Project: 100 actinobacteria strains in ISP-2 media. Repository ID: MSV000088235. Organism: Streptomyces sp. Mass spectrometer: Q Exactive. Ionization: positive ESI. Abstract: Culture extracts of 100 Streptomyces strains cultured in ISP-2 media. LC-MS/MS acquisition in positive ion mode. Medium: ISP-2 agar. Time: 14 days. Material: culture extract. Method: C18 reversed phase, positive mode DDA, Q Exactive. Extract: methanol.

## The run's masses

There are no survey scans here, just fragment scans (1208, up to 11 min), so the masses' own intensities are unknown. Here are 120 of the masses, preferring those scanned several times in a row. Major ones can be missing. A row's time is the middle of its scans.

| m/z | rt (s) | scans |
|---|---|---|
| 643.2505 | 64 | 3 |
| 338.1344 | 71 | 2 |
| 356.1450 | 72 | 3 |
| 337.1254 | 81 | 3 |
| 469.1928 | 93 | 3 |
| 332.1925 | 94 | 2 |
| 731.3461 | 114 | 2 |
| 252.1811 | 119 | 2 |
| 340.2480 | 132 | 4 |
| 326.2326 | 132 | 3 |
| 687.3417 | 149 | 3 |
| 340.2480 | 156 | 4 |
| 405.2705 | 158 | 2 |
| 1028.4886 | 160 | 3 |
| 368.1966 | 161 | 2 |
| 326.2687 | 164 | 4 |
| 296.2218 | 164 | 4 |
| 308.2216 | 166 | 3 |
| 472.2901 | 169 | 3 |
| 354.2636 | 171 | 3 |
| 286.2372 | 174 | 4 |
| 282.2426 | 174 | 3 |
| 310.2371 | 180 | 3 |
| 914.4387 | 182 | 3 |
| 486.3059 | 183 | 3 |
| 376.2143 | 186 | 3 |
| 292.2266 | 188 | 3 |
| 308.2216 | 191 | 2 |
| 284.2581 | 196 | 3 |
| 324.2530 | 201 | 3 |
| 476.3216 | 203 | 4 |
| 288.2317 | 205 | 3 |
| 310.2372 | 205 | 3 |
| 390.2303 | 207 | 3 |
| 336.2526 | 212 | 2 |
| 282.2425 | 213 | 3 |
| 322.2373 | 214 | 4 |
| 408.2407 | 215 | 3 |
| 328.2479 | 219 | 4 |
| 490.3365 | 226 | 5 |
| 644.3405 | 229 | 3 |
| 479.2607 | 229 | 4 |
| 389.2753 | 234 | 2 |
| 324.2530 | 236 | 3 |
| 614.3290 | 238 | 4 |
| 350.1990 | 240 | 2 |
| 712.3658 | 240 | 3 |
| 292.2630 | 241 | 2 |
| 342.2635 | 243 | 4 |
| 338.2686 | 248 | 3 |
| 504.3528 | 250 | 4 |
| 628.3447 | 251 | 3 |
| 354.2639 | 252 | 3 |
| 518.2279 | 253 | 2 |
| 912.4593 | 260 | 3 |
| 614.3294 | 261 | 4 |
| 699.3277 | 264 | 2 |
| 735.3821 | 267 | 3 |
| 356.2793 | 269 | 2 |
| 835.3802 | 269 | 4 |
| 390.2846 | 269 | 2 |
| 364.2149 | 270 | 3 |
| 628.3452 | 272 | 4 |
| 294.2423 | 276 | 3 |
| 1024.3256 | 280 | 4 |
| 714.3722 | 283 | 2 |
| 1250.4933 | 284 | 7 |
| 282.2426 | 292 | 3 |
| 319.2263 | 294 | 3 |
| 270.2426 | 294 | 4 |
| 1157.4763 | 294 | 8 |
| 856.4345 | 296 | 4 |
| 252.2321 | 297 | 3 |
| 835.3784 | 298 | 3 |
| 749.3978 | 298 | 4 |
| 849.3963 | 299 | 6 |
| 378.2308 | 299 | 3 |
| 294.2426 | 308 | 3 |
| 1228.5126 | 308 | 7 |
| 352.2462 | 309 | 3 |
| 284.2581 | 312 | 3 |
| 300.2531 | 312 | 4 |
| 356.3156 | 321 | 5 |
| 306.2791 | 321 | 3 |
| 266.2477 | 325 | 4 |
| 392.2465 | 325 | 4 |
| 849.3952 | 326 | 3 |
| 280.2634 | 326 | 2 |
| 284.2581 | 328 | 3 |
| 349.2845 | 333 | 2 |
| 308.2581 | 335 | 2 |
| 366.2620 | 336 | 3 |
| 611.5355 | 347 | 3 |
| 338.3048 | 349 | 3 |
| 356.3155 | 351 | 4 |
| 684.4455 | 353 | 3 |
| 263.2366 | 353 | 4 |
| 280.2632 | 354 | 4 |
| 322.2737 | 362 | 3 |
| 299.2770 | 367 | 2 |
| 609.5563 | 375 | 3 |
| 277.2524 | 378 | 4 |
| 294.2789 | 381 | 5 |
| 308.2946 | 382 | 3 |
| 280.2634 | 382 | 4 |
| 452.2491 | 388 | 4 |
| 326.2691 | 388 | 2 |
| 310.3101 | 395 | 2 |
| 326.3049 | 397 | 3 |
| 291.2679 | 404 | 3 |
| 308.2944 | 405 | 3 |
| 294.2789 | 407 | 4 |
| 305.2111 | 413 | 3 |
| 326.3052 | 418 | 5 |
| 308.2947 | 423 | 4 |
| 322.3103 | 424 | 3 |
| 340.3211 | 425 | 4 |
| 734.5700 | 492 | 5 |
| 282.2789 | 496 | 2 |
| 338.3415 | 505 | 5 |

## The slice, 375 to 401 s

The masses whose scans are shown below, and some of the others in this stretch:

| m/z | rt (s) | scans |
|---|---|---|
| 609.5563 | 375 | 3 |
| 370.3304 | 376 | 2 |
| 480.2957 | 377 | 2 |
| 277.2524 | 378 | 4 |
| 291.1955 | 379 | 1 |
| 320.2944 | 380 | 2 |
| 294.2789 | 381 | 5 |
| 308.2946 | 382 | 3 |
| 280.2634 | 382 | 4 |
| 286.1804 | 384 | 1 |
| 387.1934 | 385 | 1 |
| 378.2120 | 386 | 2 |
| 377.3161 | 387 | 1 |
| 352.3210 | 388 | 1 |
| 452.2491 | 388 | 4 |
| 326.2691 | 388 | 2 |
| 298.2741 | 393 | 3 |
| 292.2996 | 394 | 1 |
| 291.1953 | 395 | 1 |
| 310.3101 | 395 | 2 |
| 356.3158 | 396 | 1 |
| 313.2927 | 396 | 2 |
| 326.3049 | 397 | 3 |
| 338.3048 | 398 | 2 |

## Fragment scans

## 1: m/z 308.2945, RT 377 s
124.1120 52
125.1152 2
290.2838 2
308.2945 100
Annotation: The ion is C20H38NO+.
Peak assignments: 124.1120: C8H14N+; 308.2945: precursor
Possible structures for C20H37NO [M+H]+ (probability): 0.33 1-(8-methyl-8-azabicyclo[3.2.1]octan-3-yl)dodecan-1-one, CCCCCCCCCCCC(=O)C1CC2CCC(C1)N2C; 0.05 1-(9-azabicyclo[3.3.1]nonan-3-yl)dodecan-1-one, CCCCCCCCCCCC(=O)C1CC2CCCC(C1)N2; 0.62 other

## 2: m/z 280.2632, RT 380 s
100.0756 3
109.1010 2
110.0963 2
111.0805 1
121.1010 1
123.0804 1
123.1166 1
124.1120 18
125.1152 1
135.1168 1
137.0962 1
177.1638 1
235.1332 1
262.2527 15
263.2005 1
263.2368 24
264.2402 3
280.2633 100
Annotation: The ion is C18H34NO+.
Peak assignments: 100.0756: C5H10NO+; 109.1010: C8H13+; 110.0963: C7H12N+; 121.1010: C9H13+; 123.0804: C8H11O+; 124.1120: C8H14N+; 137.0962: C9H13O+; 262.2527: C18H32N+ loss of H2O; 263.2368: C18H31O+ loss of NH3; 280.2633: precursor

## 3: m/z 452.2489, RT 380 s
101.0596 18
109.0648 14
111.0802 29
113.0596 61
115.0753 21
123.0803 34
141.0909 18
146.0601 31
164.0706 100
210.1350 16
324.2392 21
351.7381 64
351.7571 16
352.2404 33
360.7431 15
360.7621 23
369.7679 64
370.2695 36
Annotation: No formula scored well. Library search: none.

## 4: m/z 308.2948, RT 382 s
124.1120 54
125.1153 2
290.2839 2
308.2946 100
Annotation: The ion is C20H38NO+.
Peak assignments: 124.1120: C8H14N+; 308.2946: precursor
Possible structures for C20H37NO [M+H]+ (probability): 0.33 1-(8-methyl-8-azabicyclo[3.2.1]octan-3-yl)dodecan-1-one, CCCCCCCCCCCC(=O)C1CC2CCC(C1)N2C; 0.05 1-(9-azabicyclo[3.3.1]nonan-3-yl)dodecan-1-one, CCCCCCCCCCCC(=O)C1CC2CCCC(C1)N2; 0.62 other

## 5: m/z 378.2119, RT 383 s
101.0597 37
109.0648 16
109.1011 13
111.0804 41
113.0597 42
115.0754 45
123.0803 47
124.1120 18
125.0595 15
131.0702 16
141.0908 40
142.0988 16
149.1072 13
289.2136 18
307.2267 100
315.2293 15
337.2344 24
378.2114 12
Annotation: Ion formula probably C17H32NO8+.
Peak assignments: 101.0597: C5H9O2+; 109.0648: C7H9O+; 109.1011: C8H13+; 111.0804: C7H11O+; 113.0597: C6H9O2+; 115.0754: C6H11O2+; 123.0803: C8H11O+; 125.0595: C7H9O2+; 131.0702: C6H11O3+; 141.0908: C8H13O2+; 378.2114: precursor

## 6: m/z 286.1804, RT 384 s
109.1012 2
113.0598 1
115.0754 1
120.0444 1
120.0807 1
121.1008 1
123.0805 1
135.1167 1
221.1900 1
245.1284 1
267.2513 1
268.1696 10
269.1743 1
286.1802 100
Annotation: The ion is C18H24NO2+.
Peak assignments: 109.1012: C8H13+; 113.0598: C6H9O2+; 115.0754: C6H11O2+; 120.0444: C7H6NO+; 120.0807: C8H10N+; 121.1008: C9H13+; 123.0805: C8H11O+; 135.1167: C10H15+; 268.1696: C18H22NO+ loss of H2O; 286.1802: precursor
Possible structures for C18H23NO2 [M+H]+ (probability): 0.38 CC12CCC3c4ccc(N=O)cc4CCC3C1CCC2O; 0.06 CC12CCC3c4ccc(O)cc4C(=N)CC3C1CCC2O; 0.03 COc1ccc(NC=C2C(=O)C3(C)CCC2C3(C)C)cc1; 0.53 other

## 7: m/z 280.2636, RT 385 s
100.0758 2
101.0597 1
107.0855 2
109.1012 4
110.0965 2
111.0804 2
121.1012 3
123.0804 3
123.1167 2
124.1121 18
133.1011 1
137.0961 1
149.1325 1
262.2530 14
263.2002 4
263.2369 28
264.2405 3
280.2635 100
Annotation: The ion is C18H34NO+.
Peak assignments: 100.0758: C5H10NO+; 107.0855: C8H11+; 109.1012: C8H13+; 110.0965: C7H12N+; 111.0804: C7H11O+; 121.1012: C9H13+; 123.0804: C8H11O+; 123.1167: C9H15+; 124.1121: C8H14N+; 133.1011: C10H13+; 137.0961: C9H13O+; 149.1325: C11H17+; 262.2530: C18H32N+ loss of H2O; 263.2369: C18H31O+ loss of NH3; 280.2635: precursor

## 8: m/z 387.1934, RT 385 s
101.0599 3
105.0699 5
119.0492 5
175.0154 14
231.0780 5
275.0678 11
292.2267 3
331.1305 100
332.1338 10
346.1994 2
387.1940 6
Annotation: Losses from the precursor: C4H8 to 331.1305. Small ions: 105.0699 C8H9+. Tentative formulas, best first: C24H28NaO3+, score 0.19. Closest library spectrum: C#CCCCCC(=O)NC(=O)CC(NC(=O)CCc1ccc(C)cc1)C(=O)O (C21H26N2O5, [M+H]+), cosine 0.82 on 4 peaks; too weak to name it.

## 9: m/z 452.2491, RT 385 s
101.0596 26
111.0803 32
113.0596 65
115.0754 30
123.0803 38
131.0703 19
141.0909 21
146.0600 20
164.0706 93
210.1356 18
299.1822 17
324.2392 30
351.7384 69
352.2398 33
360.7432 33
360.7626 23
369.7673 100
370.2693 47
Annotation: Small ions: 115.0754 C6H11O2+. No formula scored well. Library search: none.

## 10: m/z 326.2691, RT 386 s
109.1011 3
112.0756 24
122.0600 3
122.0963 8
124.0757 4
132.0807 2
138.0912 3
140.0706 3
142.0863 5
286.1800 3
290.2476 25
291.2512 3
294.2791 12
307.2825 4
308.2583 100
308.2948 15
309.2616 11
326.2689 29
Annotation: Ion C19H36NO3+, likely [M+H]+ of C19H35NO3; structure open.
Peak assignments: 112.0756: C6H10NO+; 122.0963: C8H12N+; 124.0757: C7H10NO+; 142.0863: C7H12NO2+; 290.2476: C19H32NO+ loss of 2 H2O; 308.2583: C19H34NO2+ loss of H2O; 326.2689: precursor

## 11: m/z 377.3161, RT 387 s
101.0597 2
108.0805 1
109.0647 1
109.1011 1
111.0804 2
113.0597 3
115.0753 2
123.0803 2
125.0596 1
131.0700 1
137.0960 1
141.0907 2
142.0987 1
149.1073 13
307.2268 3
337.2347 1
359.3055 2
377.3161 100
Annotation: Ion formula probably C23H41N2O2+.
Peak assignments: 101.0597: C5H9O2+; 108.0805: C7H10N+; 109.0647: C7H9O+; 109.1011: C8H13+; 111.0804: C7H11O+; 113.0597: C6H9O2+; 115.0753: C6H11O2+; 123.0803: C8H11O+; 125.0596: C7H9O2+; 137.0960: C9H13O+; 141.0907: C8H13O2+; 149.1073: C9H13N2+; 359.3055: C23H39N2O+ loss of H2O; 377.3161: precursor

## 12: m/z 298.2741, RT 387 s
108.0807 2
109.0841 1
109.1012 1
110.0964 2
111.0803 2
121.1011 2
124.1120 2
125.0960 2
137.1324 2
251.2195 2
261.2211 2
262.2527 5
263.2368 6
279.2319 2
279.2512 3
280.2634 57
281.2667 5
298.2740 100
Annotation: A weak lead: SPB 18:2;O2, C18H35NO2, [M+H]+.
Peak assignments: 111.0803: C7H11O+; 125.0960: C8H13O+; 262.2527: C18H32N+ loss of 2 H2O; 263.2368: C18H31O+ loss of H2O + NH3; 280.2634: C18H34NO+ loss of H2O; 298.2740: precursor

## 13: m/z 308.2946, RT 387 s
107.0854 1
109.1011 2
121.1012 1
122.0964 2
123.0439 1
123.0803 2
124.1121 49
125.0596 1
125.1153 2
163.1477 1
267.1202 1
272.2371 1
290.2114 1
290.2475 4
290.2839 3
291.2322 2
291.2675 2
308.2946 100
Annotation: The ion is C20H38NO+.
Peak assignments: 123.0803: C8H11O+; 124.1121: C8H14N+; 290.2839: C20H36N+ loss of H2O; 308.2946: precursor

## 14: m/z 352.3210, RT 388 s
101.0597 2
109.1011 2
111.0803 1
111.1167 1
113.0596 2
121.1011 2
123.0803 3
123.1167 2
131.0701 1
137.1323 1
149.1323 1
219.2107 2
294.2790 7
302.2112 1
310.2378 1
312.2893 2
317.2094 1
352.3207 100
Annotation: The ion is C22H42NO2+.
Peak assignments: 101.0597: C5H9O2+; 109.1011: C8H13+; 111.0803: C7H11O+; 111.1167: C8H15+; 113.0596: C6H9O2+; 121.1011: C9H13+; 123.0803: C8H11O+; 123.1167: C9H15+; 137.1323: C10H17+; 149.1323: C11H17+; 219.2107: C16H27+; 294.2790: C19H36NO+ loss of C3H6O; 312.2893: C19H38NO2+ loss of C3H4; 352.3207: precursor

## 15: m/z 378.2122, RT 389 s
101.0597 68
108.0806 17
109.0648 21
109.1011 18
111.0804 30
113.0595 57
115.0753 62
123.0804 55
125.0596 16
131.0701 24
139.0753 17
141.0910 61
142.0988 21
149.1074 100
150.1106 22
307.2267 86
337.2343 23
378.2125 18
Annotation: Ion formula probably C17H32NO8+.
Peak assignments: 101.0597: C5H9O2+; 109.0648: C7H9O+; 109.1011: C8H13+; 111.0804: C7H11O+; 113.0595: C6H9O2+; 115.0753: C6H11O2+; 123.0804: C8H11O+; 125.0596: C7H9O2+; 131.0701: C6H11O3+; 139.0753: C8H11O2+; 141.0910: C8H13O2+; 378.2125: precursor

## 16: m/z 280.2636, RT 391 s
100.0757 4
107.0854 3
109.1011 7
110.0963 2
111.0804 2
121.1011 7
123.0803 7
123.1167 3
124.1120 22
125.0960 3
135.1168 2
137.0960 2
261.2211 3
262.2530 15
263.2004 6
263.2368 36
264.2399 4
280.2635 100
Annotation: The ion is C18H34NO+.
Peak assignments: 100.0757: C5H10NO+; 107.0854: C8H11+; 109.1011: C8H13+; 110.0963: C7H12N+; 111.0804: C7H11O+; 121.1011: C9H13+; 123.0803: C8H11O+; 123.1167: C9H15+; 124.1120: C8H14N+; 125.0960: C8H13O+; 135.1168: C10H15+; 137.0960: C9H13O+; 262.2530: C18H32N+ loss of H2O; 263.2368: C18H31O+ loss of NH3; 280.2635: precursor

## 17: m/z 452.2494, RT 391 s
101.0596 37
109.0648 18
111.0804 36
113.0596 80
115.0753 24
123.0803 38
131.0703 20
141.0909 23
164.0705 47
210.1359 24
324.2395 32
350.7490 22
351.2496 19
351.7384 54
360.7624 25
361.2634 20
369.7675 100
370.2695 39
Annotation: Ion formula probably C20H38NO10+. This ion alone may not settle the call.
Peak assignments: 101.0596: C5H9O2+; 109.0648: C7H9O+; 111.0804: C7H11O+; 113.0596: C6H9O2+; 115.0753: C6H11O2+; 123.0803: C8H11O+; 131.0703: C6H11O3+; 141.0909: C8H13O2+; 164.0705: C9H10NO2+; 324.2395: C15H34NO6+

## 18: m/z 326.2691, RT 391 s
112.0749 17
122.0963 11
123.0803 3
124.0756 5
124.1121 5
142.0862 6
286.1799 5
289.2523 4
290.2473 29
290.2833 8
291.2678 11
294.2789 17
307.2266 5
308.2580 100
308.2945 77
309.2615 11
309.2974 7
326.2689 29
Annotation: Ion C19H36NO3+, likely [M+H]+ of C19H35NO3; structure open.
Peak assignments: 112.0749: C6H10NO+; 122.0963: C8H12N+; 124.0756: C7H10NO+; 124.1121: C8H14N+; 142.0862: C7H12NO2+; 290.2473: C19H32NO+ loss of 2 H2O; 308.2580: C19H34NO2+ loss of H2O; 326.2689: precursor

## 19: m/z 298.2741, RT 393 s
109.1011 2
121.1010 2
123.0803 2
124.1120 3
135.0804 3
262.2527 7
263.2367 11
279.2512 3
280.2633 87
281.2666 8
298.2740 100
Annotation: A weak lead: SPB 18:2;O2, C18H35NO2, [M+H]+.
Peak assignments: 262.2527: C18H32N+ loss of 2 H2O; 263.2367: C18H31O+ loss of H2O + NH3; 280.2633: C18H34NO+ loss of H2O; 298.2740: precursor

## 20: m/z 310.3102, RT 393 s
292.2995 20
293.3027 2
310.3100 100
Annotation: The ion is C20H40NO+.
Peak assignments: 292.2995: C20H38N+ loss of H2O; 310.3100: precursor

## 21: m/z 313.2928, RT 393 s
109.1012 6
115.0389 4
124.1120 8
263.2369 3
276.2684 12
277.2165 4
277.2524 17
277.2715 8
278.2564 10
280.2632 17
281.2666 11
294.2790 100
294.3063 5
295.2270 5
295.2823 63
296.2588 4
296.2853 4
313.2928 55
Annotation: Losses from the precursor: H2O to 295.2823, CH4O to 281.2666, H2O + NH3 to 278.2564. Small ions: 109.1012 C8H13+. No formula scored well. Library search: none.

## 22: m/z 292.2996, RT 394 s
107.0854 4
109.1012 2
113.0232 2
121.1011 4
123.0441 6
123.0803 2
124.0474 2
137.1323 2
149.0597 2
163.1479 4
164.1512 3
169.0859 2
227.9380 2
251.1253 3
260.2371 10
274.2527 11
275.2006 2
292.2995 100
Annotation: The ion is C20H38N+. This ion alone may not settle the call.

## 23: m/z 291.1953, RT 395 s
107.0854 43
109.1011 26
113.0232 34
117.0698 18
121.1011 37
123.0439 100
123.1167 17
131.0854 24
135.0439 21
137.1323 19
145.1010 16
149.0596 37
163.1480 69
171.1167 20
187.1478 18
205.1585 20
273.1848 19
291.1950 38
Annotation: The ion is C18H27O3+.
Peak assignments: 107.0854: C8H11+; 109.1011: C8H13+; 113.0232: C5H5O3+; 117.0698: C9H9+; 121.1011: C9H13+; 123.0439: C7H7O2+; 123.1167: C9H15+; 131.0854: C10H11+; 135.0439: C8H7O2+; 137.1323: C10H17+; 145.1010: C11H13+; 149.0596: C9H9O2+; 163.1480: C12H19+; 171.1167: C13H15+; 187.1478: C14H19+; 205.1585: C14H21O+ loss of C4H6O2; 273.1848: C18H25O2+ loss of H2O; 291.1950: precursor

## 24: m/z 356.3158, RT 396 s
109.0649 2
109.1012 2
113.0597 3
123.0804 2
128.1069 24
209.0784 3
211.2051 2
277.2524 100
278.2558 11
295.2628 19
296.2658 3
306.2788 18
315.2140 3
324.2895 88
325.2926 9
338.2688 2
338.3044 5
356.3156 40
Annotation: Ion C21H42NO3+, likely [M+H]+ of C21H41NO3; structure open.
Peak assignments: 128.1069: C7H14NO+; 277.2524: C19H33O+; 295.2628: C19H35O2+ loss of C2H7NO; 306.2788: C20H36NO+; 324.2895: C20H38NO2+ loss of CH4O; 338.3044: C21H40NO2+ loss of H2O; 356.3156: precursor

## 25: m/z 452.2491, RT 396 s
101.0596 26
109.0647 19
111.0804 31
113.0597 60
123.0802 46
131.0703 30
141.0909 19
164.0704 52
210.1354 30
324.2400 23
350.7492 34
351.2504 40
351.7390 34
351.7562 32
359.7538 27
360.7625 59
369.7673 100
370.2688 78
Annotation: Ion formula probably C20H38NO10+. This ion alone may not settle the call. Some main peaks are unassigned, so the spectrum may be mixed.

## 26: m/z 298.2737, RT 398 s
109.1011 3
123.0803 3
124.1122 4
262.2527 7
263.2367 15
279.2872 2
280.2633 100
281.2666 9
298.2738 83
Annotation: A weak lead: SPB 18:2;O2, C18H35NO2, [M+H]+.
Peak assignments: 262.2527: C18H32N+ loss of 2 H2O; 263.2367: C18H31O+ loss of H2O + NH3; 280.2633: C18H34NO+ loss of H2O; 298.2738: precursor

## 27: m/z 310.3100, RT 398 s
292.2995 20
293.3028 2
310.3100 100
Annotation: The ion is C20H40NO+.
Peak assignments: 292.2995: C20H38N+ loss of H2O; 310.3100: precursor

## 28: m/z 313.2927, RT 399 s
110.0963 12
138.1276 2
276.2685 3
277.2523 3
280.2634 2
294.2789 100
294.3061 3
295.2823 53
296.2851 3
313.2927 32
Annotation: Ion C19H38NO2+, likely [M+H]+ of C19H37NO2; structure open. The selected precursor is its M+1 isotope peak.

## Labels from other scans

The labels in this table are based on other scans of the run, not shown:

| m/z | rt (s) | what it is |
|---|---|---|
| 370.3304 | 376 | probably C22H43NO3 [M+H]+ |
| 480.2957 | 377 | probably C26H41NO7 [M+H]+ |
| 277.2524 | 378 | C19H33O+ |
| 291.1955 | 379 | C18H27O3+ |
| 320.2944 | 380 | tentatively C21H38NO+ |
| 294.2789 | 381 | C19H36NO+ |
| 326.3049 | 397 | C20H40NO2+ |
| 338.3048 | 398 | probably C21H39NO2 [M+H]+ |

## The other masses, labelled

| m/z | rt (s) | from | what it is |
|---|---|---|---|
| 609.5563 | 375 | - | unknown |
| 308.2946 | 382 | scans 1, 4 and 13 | C20H38NO+ |
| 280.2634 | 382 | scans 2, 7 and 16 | C18H34NO+ |
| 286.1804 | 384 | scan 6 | C18H24NO2+ |
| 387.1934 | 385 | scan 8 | unknown |
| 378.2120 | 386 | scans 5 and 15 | tentatively C17H32NO8+ |
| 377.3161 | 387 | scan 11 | tentatively C23H41N2O2+ |
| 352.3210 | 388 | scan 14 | C22H42NO2+ |
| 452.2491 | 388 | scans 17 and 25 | tentatively C20H38NO10+ |
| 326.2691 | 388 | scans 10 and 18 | probably C19H35NO3 [M+H]+ |
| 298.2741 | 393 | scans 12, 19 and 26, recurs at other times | tentatively SPB 18:2;O2, C18H35NO2 [M+H]+ (perhaps background, or a peak's tail) |
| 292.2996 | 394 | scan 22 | probably C20H38N+ |
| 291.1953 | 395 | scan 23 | C18H27O3+ |
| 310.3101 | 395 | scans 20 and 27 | C20H40NO+ |
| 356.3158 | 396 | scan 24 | probably C21H41NO3 [M+H]+ |
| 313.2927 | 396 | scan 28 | perhaps an isotope peak of C19H38NO2+ |